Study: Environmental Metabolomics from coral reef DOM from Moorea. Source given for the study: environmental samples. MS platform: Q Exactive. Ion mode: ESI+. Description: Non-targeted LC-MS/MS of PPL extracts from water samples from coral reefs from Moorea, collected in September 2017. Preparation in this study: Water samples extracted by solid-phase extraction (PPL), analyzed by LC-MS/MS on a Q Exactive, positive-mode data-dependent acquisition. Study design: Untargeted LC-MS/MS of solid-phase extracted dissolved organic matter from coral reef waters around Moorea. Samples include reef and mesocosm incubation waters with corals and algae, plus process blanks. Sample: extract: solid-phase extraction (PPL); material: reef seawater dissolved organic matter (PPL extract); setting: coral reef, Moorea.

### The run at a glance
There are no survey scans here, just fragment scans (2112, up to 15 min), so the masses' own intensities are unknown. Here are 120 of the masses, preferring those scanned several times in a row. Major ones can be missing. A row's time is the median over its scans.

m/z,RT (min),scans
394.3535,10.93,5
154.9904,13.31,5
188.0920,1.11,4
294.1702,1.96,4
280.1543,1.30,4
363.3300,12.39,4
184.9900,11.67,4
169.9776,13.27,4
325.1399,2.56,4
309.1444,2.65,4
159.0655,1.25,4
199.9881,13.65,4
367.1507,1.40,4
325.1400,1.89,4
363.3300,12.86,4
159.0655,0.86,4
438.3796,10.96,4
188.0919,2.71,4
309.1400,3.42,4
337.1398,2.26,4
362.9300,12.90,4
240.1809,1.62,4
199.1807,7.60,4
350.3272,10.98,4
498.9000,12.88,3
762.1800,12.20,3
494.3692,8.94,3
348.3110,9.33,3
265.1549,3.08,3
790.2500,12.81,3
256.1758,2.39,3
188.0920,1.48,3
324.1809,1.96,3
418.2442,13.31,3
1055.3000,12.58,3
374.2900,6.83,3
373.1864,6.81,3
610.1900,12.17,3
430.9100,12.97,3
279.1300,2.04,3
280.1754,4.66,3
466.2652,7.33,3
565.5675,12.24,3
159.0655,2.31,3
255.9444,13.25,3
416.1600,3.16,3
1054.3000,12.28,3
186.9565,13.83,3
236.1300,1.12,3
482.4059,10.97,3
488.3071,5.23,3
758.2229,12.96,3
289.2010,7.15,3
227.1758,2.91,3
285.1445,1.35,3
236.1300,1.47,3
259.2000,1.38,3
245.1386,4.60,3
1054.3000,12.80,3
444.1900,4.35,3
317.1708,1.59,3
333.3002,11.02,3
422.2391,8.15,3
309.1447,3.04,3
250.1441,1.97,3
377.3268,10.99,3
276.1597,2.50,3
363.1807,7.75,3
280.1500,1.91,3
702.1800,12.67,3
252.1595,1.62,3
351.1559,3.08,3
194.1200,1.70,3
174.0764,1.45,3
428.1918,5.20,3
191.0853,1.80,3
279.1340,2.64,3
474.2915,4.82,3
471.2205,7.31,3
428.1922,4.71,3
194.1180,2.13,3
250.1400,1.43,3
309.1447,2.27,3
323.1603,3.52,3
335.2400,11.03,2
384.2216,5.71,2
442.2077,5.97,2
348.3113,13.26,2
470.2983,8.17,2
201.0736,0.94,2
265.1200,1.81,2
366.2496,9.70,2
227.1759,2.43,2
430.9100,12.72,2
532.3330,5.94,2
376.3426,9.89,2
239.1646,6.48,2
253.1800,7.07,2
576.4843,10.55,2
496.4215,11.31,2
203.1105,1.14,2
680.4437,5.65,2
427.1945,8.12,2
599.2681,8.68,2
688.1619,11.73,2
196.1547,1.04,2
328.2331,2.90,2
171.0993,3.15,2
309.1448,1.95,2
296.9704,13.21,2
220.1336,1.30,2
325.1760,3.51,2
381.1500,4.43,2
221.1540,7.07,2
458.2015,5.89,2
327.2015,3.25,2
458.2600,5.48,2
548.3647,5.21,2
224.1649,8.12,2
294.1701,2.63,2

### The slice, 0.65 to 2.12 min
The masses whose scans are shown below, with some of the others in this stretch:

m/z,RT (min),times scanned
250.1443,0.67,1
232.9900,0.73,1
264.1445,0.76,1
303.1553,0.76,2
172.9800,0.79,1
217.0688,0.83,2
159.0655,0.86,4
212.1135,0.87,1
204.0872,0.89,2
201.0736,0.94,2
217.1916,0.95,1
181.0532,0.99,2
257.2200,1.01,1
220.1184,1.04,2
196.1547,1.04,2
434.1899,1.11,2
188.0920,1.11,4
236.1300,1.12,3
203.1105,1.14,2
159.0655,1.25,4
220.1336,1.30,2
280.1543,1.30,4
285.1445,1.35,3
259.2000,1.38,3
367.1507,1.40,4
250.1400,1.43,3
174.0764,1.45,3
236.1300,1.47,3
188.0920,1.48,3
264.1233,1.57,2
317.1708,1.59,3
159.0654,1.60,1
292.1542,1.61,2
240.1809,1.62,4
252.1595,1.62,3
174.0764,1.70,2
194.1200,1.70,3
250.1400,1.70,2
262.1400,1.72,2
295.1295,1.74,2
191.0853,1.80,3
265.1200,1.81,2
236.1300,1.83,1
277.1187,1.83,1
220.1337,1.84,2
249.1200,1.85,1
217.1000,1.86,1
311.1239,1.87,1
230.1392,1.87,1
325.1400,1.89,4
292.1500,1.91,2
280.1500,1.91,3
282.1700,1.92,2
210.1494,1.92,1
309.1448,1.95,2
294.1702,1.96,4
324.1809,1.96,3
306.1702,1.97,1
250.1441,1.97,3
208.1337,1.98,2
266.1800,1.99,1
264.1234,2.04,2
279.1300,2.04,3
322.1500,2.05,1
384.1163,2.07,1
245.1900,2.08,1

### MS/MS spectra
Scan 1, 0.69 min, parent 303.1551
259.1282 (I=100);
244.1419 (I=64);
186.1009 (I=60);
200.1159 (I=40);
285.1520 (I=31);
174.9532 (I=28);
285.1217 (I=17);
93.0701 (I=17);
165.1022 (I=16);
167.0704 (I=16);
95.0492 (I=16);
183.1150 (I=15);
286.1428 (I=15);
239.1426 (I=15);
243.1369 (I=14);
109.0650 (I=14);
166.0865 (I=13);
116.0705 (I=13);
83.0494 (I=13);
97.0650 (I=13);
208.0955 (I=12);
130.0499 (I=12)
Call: C13H23N2O6+; most likely C13H22N2O6 as [M+H]+. No structure assigned. Class: Carboxylic acids and derivatives. This scan alone may not settle the call.
Fragment ions:
83.0494: C5H7O+
93.0701: C7H9+
95.0492: C6H7O+
97.0650: C6H9O+
109.0650: C7H9O+
116.0705: C5H10NO2+
130.0499: C5H8NO3+
165.1022: C9H13N2O+
166.0865: C9H12NO2+
167.0704: C9H11O3+
259.1282: C11H19N2O5+ (loss of C2H4O)
285.1217: C13H19NO6+•
Possible structures for C13H22N2O6 [M+H]+ (probability):
CN=C1CC(O)(CO)CC(NC(C(=O)O)C(C)O)=C1OC (0.32)
COC1=C(NCC(C)O)CC(O)(CO)CC1=NCC(=O)O (0.12)
Palythinol, COC1=C(NC(C)CO)CC(O)(CO)CC1=NCC(=O)O (0.08)
none of these (0.48)

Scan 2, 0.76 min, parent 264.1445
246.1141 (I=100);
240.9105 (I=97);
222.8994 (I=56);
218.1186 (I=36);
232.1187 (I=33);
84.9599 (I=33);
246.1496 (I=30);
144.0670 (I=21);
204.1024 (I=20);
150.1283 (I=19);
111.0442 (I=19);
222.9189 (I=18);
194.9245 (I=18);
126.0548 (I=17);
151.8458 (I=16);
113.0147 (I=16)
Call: Composition C11H22NO6+; not identified further. This scan alone may not settle the call.

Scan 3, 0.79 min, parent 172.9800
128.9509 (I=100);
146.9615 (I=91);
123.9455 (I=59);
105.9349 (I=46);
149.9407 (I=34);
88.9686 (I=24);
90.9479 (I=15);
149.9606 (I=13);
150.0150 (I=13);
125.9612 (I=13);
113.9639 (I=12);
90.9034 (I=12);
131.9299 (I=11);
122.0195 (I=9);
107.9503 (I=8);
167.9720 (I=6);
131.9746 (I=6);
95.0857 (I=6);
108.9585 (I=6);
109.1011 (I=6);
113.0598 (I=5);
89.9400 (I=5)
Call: Reads as inorganic or metal-containing ion.

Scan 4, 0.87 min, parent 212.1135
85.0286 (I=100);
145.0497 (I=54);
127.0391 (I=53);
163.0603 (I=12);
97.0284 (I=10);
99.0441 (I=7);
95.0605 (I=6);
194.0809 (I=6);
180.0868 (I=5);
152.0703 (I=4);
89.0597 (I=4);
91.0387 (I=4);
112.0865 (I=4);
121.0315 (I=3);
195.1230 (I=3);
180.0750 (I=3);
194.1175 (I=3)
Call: C7H18NO6+; most likely C7H14O6 as [M+NH4]+. No structure assigned. Class: Organooxygen compounds.
Fragment ions:
85.0286: C4H5O2+
97.0284: C5H5O2+
99.0441: C5H7O2+
127.0391: C6H7O3+
145.0497: C6H9O4+
163.0603: C6H11O5+
180.0868: C6H14NO5+ (loss of CH4O)
Possible structures for C7H14O6 [M+NH4]+ (probability):
Methyl beta-galactoside, COC1OC(CO)C(O)C(O)C1O (0.50)
1-(5-hydroxy-4-methoxy-1,3-dioxan-2-yl)ethane-1,2-diol, COC1OC(C(O)CO)OCC1O (0.11)
none of these (0.39)

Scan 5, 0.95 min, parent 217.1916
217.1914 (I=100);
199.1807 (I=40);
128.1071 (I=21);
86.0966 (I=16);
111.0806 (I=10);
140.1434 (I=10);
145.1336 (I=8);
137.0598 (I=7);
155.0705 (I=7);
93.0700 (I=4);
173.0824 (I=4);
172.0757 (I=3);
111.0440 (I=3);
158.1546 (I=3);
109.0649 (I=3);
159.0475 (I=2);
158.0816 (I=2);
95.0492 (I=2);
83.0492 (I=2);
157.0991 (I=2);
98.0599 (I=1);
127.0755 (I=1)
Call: C11H25N2O2+; most likely C11H24N2O2 as [M+H]+. No structure assigned.
Fragment ions:
83.0492: C5H7O+
86.0966: C5H12N+
93.0700: C7H9+
95.0492: C6H7O+
109.0649: C7H9O+
111.0440: C6H7O2+
111.0806: C7H11O+
128.1071: C7H14NO+ (loss of C4H11NO)
140.1434: C9H18N+ (loss of C2H7NO2)
145.1336: C7H17N2O+ (loss of C4H8O)
158.1546: C9H20NO+ (loss of C2H5NO)
199.1807: C11H23N2O+ (loss of H2O)
217.1914: C11H25N2O2+ precursor

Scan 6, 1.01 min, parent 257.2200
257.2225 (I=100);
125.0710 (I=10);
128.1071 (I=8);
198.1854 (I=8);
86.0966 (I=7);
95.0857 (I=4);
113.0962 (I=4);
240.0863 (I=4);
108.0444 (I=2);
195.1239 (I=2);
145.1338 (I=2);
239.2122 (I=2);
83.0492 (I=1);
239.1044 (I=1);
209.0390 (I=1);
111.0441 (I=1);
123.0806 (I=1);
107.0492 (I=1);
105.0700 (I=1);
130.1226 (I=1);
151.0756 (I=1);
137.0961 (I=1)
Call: Not annotated.

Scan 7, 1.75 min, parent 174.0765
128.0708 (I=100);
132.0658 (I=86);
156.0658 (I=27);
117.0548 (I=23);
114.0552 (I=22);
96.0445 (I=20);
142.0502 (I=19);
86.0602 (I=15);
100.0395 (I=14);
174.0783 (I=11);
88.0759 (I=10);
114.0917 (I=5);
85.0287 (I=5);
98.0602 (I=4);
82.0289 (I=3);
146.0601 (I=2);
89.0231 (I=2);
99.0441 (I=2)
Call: C7H12NO4+; most likely C7H11NO4 as [M+H]+. No structure assigned.
Fragment ions:
85.0287: C4H5O2+ (loss of C3H7NO2)
86.0602: C4H8NO+ (loss of C3H4O3)
88.0759: C4H10NO+ (loss of C3H2O3)
96.0445: C5H6NO+ (loss of C2H6O3)
98.0602: C5H8NO+ (loss of C2H4O3)
100.0395: C4H6NO2+ (loss of C3H6O2)
114.0552: C5H8NO2+ (loss of C2H4O2)
117.0548: C5H9O3+ (loss of C2H3NO)
128.0708: C6H10NO2+ (loss of CH2O2)
132.0658: C5H10NO3+ (loss of C2H2O)
142.0502: C6H8NO3+ (loss of CH4O)
156.0658: C7H10NO3+ (loss of H2O)
174.0783: C7H12NO4+ precursor

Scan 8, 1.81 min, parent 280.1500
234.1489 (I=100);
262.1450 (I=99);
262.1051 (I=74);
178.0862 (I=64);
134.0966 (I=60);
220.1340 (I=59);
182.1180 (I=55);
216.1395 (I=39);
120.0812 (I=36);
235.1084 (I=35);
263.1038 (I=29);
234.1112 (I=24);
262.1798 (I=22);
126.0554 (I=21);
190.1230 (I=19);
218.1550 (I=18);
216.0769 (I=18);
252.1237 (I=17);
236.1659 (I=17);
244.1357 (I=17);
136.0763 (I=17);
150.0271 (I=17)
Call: Fragments with one fitting formula: 136.0763 C8H10NO+, 120.0812 C8H10N+. Often a marker: 136.0763 (tyrosine immonium), 120.0812 (phenylalanine immonium); isomers are possible.

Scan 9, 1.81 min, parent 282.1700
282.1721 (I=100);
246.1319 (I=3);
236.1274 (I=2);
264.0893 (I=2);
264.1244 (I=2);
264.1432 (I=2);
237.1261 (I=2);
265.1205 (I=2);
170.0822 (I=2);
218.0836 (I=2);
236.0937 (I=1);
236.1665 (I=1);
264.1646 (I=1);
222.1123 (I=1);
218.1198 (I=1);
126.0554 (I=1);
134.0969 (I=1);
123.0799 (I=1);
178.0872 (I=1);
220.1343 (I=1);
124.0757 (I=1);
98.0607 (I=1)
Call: Mass differences fit C2H6O to 236.1274. Fragments with one fitting formula: 134.0969 C9H12N+, 126.0554 C6H8NO2+, 124.0757 C7H10NO+.

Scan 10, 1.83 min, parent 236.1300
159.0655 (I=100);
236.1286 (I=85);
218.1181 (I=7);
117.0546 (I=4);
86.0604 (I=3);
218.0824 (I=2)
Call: Ion formula probably C13H18NO3+.

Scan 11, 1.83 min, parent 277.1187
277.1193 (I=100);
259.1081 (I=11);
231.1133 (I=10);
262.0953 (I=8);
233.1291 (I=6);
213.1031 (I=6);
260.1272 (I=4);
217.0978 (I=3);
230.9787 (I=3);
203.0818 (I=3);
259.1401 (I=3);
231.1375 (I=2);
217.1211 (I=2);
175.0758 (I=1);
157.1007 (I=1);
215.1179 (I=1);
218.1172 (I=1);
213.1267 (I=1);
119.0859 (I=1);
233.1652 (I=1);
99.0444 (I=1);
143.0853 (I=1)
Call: Composition C14H17N2O4+; not identified further.
Fragment ions:
99.0444: C5H7O2+
119.0859: C9H11+
143.0853: C11H11+
157.1007: C12H13+
175.0758: C11H11O2+
203.0818: C11H11N2O2+ (loss of C3H6O2)
213.1031: C13H13N2O+ (loss of CH2O2 + H2O)
215.1179: C13H15N2O+ (loss of CH2O3)
217.0978: C12H13N2O2+ (loss of C2H4O2)
218.1172: C13H16NO2+ (loss of CHNO2)
231.1133: C13H15N2O2+ (loss of CH2O2)
233.1291: C13H17N2O2+ (loss of CO2)
259.1081: C14H15N2O3+ (loss of H2O)
262.0953: C13H14N2O4+•
277.1193: C14H17N2O4+ precursor

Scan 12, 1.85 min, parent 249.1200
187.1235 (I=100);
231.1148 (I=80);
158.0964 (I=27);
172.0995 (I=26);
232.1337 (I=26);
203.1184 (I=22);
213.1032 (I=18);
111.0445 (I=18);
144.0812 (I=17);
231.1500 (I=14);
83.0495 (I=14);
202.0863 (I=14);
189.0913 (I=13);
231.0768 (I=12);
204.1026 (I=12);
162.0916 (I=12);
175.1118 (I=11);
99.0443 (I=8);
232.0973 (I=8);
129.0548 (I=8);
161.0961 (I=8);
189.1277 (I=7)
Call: Fragments with one fitting formula: 129.0548 C6H9O3+, 111.0445 C6H7O2+, 99.0443 C5H7O2+, 83.0495 C5H7O+.

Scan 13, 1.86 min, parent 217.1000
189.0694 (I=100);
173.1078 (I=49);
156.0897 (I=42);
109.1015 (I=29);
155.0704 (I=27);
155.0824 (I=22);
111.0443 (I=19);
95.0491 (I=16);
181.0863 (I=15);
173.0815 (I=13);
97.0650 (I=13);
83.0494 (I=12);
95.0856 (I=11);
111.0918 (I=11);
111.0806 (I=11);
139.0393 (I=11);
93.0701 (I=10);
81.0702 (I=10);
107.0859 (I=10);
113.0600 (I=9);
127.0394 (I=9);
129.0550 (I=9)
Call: Mass differences fit C2H4 to 189.0694. Fragments with one fitting formula: 113.0600 C6H9O2+, 111.0918 C6H11N2+, 111.0806 C7H11O+, 111.0443 C6H7O2+, 109.1015 C8H13+, 107.0859 C8H11+, 97.0650 C6H9O+, 95.0856 C7H11+, 95.0491 C6H7O+, 93.0701 C7H9+, 83.0494 C5H7O+, 81.0702 C6H9+.

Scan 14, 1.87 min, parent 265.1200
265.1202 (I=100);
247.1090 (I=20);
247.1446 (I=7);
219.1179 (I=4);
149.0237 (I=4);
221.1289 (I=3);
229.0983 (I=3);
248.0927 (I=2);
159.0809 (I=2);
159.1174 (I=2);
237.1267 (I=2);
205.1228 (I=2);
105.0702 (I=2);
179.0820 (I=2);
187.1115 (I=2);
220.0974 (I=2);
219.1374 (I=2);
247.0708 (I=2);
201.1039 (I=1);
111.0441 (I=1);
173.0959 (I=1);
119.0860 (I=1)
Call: Ion formula probably C13H17N2O4+.
Fragment ions:
105.0702: C8H9+
111.0441: C6H7O2+
119.0860: C9H11+
149.0237: C8H5O3+
159.0809: C11H11O+
159.1174: C12H15+
173.0959: C12H13O+ (loss of CH4N2O3)
179.0820: C9H11N2O2+ (loss of C4H6O2)
220.0974: C12H14NO3+ (loss of CH3NO)
221.1289: C12H17N2O2+ (loss of CO2)
229.0983: C13H13N2O2+ (loss of 2 H2O)
247.1090: C13H15N2O3+ (loss of H2O)
248.0927: C13H14NO4+ (loss of NH3)
265.1202: C13H17N2O4+ precursor

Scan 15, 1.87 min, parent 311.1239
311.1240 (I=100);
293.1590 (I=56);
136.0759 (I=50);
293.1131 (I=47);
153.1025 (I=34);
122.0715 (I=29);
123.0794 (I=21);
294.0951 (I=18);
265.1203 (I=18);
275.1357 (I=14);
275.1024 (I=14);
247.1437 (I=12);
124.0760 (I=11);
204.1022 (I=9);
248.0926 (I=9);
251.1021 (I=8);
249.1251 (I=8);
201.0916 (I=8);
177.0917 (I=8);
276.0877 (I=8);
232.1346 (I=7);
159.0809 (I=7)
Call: C14H19N2O6+; most likely C14H18N2O6 as [M+H]+. No structure assigned.
Fragment ions:
124.0760: C7H10NO+
136.0759: C8H10NO+
153.1025: C8H13N2O+
159.0809: C11H11O+
177.0917: C11H13O2+
201.0916: C13H13O2+
204.1022: C12H14NO2+
248.0926: C13H14NO4+ (loss of CH5NO2)
251.1021: C12H15N2O4+ (loss of C2H4O2)
275.1024: C14H15N2O4+ (loss of 2 H2O)
276.0877: C14H14NO5+ (loss of H2O + NH3)
293.1131: C14H17N2O5+ (loss of H2O)
311.1240: C14H19N2O6+ precursor

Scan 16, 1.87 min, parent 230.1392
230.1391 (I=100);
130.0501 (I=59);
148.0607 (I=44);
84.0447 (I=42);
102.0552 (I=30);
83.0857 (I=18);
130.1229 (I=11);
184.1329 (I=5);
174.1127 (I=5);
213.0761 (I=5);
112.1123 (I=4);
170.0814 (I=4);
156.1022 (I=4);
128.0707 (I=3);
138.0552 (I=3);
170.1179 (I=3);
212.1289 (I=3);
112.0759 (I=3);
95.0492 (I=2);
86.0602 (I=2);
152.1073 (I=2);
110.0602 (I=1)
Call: Likely 2-(cyclohexylamino)pentanedioic acid, O=C(O)CCC(NC1CCCCC1)C(=O)O (C11H19NO4, [M+H]+). Class: Carboxylic acids and derivatives.
Fragment ions:
83.0857: C6H11+ (*C1CCCCC1)
84.0447: C4H6NO+
102.0552: C4H8NO2+
112.0759: C6H10NO+
112.1123: C7H14N+
128.0707: C6H10NO2+
130.0501: C5H8NO3+
130.1229: C7H16NO+
148.0607: C5H10NO4+ (*NC(CCC(=O)O)C(=O)O)
156.1022: C8H14NO2+ (*C(NC1CCCCC1)C(=O)O)
170.0814: C8H12NO3+ (loss of C3H8O)
170.1179: C9H16NO2+ (*CC(NC1CCCCC1)C(=O)O)
174.1127: C8H16NO3+ (loss of C3H4O)
184.1329: C10H18NO2+ (loss of CH2O2)
212.1289: C11H18NO3+ (loss of H2O)
230.1391: C11H20NO4+ precursor
Possible structures for C11H19NO4 [M+H]+ (probability):
2-(cyclohexylamino)pentanedioic acid, O=C(O)CCC(NC1CCCCC1)C(=O)O (0.73)
none of these (0.27)

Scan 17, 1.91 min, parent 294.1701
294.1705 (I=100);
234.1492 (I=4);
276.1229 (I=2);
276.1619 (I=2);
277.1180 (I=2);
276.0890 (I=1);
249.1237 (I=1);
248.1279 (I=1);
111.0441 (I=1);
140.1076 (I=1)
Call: Composition C16H24NO4+; not identified further. This scan alone may not settle the call.

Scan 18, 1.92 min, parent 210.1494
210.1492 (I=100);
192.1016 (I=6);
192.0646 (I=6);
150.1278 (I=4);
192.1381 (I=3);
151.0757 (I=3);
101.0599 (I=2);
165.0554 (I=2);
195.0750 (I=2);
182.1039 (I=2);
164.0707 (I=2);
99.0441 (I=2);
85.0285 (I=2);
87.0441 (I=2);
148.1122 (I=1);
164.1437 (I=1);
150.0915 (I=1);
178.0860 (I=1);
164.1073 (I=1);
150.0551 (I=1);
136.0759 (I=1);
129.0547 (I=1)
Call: Ion formula probably C12H20NO2+.
Fragment ions:
85.0285: C4H5O2+
87.0441: C4H7O2+
99.0441: C5H7O2+
101.0599: C5H9O2+
136.0759: C8H10NO+ (loss of C4H10O)
148.1122: C10H14N+ (loss of C2H6O2)
150.0915: C9H12NO+ (loss of C3H8O)
150.1278: C10H16N+ (loss of C2H4O2)
151.0757: C9H11O2+ (loss of C3H9N)
164.1073: C10H14NO+ (loss of C2H6O)
164.1437: C11H18N+ (loss of CH2O2)
192.1381: C12H18NO+ (loss of H2O)
210.1492: C12H20NO2+ precursor

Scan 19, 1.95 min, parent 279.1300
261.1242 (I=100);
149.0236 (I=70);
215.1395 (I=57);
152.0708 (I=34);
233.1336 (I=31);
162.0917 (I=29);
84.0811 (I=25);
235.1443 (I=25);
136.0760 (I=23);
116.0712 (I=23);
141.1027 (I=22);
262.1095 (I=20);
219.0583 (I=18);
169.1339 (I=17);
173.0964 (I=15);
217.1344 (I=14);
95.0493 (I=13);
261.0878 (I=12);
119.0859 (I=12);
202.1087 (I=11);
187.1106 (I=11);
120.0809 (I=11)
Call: Fragments with one fitting formula: 169.1339 C9H17N2O+, 152.0708 C8H10NO2+, 141.1027 C7H13N2O+, 136.0760 C8H10NO+, 120.0809 C8H10N+, 119.0859 C9H11+, 116.0712 C5H10NO2+, 95.0493 C6H7O+, 84.0811 C5H10N+. Often a marker: 136.0760 (tyrosine immonium), 84.0811 (lysine or pipecolate immonium); isomers are possible.

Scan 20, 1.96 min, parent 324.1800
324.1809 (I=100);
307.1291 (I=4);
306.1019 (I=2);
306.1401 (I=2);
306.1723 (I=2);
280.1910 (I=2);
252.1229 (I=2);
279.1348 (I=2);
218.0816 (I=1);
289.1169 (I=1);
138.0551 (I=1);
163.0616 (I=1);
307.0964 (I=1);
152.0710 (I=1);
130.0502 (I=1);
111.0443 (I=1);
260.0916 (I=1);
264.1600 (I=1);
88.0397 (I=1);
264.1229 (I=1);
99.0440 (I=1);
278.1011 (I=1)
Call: Ion formula probably C17H26NO5+. This ion alone may not settle the call.

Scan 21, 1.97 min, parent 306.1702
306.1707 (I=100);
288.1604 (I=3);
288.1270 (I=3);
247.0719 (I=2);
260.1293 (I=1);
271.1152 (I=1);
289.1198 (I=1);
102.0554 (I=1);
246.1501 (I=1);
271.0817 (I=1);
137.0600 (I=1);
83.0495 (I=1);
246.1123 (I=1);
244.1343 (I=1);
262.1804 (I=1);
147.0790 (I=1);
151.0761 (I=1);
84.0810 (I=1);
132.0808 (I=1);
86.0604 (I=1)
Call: Ion formula probably C17H24NO4+.
Fragment ions:
83.0495: C5H7O+
84.0810: C5H10N+
86.0604: C4H8NO+
102.0554: C4H8NO2+
132.0808: C9H10N+
137.0600: C8H9O2+
151.0761: C9H11O2+
244.1343: C15H18NO2+ (loss of C2H6O2)
246.1123: C14H16NO3+ (loss of C3H8O)
246.1501: C15H20NO2+ (loss of C2H4O2)
260.1293: C15H18NO3+ (loss of C2H6O)
262.1804: C16H24NO2+ (loss of CO2)
288.1604: C17H22NO3+ (loss of H2O)
306.1707: C17H24NO4+ precursor

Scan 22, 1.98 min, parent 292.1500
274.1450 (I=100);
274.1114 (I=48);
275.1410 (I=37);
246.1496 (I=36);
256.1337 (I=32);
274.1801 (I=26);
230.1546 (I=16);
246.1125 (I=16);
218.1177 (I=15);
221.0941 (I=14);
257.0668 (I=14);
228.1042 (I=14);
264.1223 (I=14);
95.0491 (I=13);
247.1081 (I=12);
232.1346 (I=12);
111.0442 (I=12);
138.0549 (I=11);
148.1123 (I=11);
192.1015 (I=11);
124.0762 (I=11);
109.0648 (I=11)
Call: Fragments with one fitting formula: 148.1123 C10H14N+, 138.0549 C7H8NO2+, 124.0762 C7H10NO+, 111.0442 C6H7O2+, 109.0648 C7H9O+, 95.0491 C6H7O+.

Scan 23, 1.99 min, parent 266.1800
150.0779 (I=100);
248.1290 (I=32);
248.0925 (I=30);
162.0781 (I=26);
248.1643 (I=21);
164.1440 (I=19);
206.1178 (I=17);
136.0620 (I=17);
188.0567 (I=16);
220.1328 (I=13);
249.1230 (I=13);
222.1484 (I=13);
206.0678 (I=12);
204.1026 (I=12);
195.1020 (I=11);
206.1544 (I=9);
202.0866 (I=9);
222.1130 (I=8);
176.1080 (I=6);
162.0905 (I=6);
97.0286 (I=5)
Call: Not annotated.

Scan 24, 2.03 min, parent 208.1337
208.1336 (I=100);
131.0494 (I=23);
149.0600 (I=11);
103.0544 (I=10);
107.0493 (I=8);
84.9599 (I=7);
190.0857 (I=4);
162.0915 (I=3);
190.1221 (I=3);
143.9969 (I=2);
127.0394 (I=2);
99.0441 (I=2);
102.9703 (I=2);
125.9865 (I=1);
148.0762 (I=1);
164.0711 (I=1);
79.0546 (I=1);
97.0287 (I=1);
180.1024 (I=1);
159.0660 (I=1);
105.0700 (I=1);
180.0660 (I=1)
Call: Composition C12H18NO2+; not identified further.
Fragment ions:
79.0546: C6H7+
97.0287: C5H5O2+
99.0441: C5H7O2+
103.0544: C8H7+
107.0493: C7H7O+
131.0494: C9H7O+
148.0762: C9H10NO+ (loss of C3H8O)
149.0600: C9H9O2+ (loss of C3H9N)
162.0915: C10H12NO+ (loss of C2H6O)
164.0711: C9H10NO2+ (loss of C3H8)
180.1024: C10H14NO2+ (loss of C2H4)
190.1221: C12H16NO+ (loss of H2O)
208.1336: C12H18NO2+ precursor

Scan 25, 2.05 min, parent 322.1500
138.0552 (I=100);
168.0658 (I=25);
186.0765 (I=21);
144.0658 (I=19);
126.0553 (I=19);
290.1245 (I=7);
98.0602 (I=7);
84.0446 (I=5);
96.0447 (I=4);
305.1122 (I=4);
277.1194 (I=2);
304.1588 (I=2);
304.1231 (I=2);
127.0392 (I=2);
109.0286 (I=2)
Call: C13H24NO8+; most likely C13H23NO8 as [M+H]+. No structure assigned. Class: Organooxygen compounds.
Fragment ions:
84.0446: C4H6NO+
98.0602: C5H8NO+
126.0553: C6H8NO2+
138.0552: C7H8NO2+
144.0658: C6H10NO3+
168.0658: C8H10NO3+
186.0765: C8H12NO4+
290.1245: C12H20NO7+ (loss of CH4O)

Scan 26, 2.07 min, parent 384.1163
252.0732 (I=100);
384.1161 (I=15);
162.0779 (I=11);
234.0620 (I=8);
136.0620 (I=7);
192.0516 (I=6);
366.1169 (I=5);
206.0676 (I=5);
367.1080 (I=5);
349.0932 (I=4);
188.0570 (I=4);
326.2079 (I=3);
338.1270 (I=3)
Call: [M+H]+ of S-N6-succinyladenosine (C14H17N5O8); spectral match. O=C(O)CC(Nc1ncnc2c1ncn2C1OC(CO)C(O)C1O)C(=O)O. Class: Purine nucleosides.
Fragment ions:
136.0620: C5H6N5+ protonated adenine
162.0779: C7H8N5+
188.0570: C8H6N5O+
192.0516: C7H6N5O2+
206.0676: C8H8N5O2+
252.0732: C9H10N5O4+ (*n1cnc2c(NC(CC(=O)O)C(=O)O)ncnc21)
384.1161: C14H18N5O8+ precursor

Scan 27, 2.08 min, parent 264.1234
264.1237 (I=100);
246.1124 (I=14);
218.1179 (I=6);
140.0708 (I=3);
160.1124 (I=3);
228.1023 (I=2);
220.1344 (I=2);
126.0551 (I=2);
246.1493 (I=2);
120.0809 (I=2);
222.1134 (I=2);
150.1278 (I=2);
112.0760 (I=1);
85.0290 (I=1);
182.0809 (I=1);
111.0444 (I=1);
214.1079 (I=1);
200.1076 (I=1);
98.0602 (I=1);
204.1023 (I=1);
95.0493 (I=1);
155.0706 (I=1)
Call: Composition C14H18NO4+; not identified further.
Fragment ions:
85.0290: C4H5O2+
95.0493: C6H7O+
98.0602: C5H8NO+
111.0444: C6H7O2+
112.0760: C6H10NO+
120.0809: C8H10N+
126.0551: C6H8NO2+
140.0708: C7H10NO2+
150.1278: C10H16N+
155.0706: C8H11O3+
160.1124: C11H14N+
182.0809: C9H12NO3+ (loss of C5H6O)
200.1076: C13H14NO+ (loss of CH2O2 + H2O)
204.1023: C12H14NO2+ (loss of C2H4O2)
214.1079: C10H16NO4+ (loss of C4H2)
218.1179: C13H16NO2+ (loss of CH2O2)
220.1344: C13H18NO2+ (loss of CO2)
222.1134: C12H16NO3+ (loss of C2H2O)
228.1023: C14H14NO2+ (loss of 2 H2O)
246.1124: C14H16NO3+ (loss of H2O)
264.1237: C14H18NO4+ precursor

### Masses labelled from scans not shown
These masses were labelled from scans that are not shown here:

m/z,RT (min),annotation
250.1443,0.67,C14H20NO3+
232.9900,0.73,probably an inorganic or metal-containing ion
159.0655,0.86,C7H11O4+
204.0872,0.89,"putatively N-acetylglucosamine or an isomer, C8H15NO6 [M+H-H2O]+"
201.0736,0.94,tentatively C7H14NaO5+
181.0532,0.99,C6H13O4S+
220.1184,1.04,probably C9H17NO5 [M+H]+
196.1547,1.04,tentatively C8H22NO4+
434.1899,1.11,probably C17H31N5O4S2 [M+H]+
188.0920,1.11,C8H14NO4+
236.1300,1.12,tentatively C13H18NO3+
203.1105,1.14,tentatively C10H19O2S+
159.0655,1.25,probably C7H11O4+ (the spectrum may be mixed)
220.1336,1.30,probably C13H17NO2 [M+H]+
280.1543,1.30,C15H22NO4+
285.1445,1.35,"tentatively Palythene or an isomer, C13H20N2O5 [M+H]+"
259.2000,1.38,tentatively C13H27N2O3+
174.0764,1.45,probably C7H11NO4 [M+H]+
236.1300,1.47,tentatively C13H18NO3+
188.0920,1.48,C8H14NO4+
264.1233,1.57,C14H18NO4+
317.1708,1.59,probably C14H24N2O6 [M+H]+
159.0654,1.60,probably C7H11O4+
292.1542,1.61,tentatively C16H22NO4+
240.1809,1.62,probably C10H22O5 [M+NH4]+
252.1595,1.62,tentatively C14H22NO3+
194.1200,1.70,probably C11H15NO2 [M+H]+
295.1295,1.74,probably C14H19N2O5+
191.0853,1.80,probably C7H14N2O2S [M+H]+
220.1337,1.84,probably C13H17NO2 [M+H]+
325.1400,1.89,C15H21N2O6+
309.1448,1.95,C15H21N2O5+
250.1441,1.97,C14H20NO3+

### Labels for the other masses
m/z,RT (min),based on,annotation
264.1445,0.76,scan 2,probably C11H22NO6+
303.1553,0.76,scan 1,probably C13H22N2O6 [M+H]+
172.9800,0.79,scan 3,probably an inorganic or metal-containing ion
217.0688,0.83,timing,probably [M+Na]+ of the molecule that gives 212.1135 (C7H14O6)
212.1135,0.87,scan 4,probably C7H14O6 [M+NH4]+
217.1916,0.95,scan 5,probably C11H24N2O2 [M+H]+
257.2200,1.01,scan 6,unknown
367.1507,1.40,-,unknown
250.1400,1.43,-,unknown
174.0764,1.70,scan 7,probably C7H11NO4 [M+H]+
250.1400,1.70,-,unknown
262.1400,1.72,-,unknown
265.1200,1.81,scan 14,tentatively C13H17N2O4+
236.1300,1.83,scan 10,tentatively C13H18NO3+
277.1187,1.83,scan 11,C14H17N2O4+
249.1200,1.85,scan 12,unknown
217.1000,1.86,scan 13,unknown
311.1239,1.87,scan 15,probably C14H18N2O6 [M+H]+
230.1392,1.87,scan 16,"likely 2-(cyclohexylamino)pentanedioic acid, C11H19NO4 [M+H]+"
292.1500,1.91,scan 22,unknown
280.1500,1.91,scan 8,unknown
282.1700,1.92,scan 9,unknown
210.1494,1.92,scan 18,tentatively C12H20NO2+
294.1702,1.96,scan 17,probably C16H24NO4+
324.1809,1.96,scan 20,tentatively C17H26NO5+
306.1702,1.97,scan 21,tentatively C17H24NO4+
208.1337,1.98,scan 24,C12H18NO2+
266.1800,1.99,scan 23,unknown
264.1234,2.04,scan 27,C14H18NO4+
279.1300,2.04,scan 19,unknown
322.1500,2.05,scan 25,probably C13H23NO8 [M+H]+
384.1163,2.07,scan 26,"putatively S-N6-succinyladenosine, C14H17N5O8 [M+H]+"
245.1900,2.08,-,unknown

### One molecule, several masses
- At 0.87 min, 2 masses probably come from one molecule, C7H14O6: 212.1135 [M+NH4]+ and 217.0688 [M+Na]+.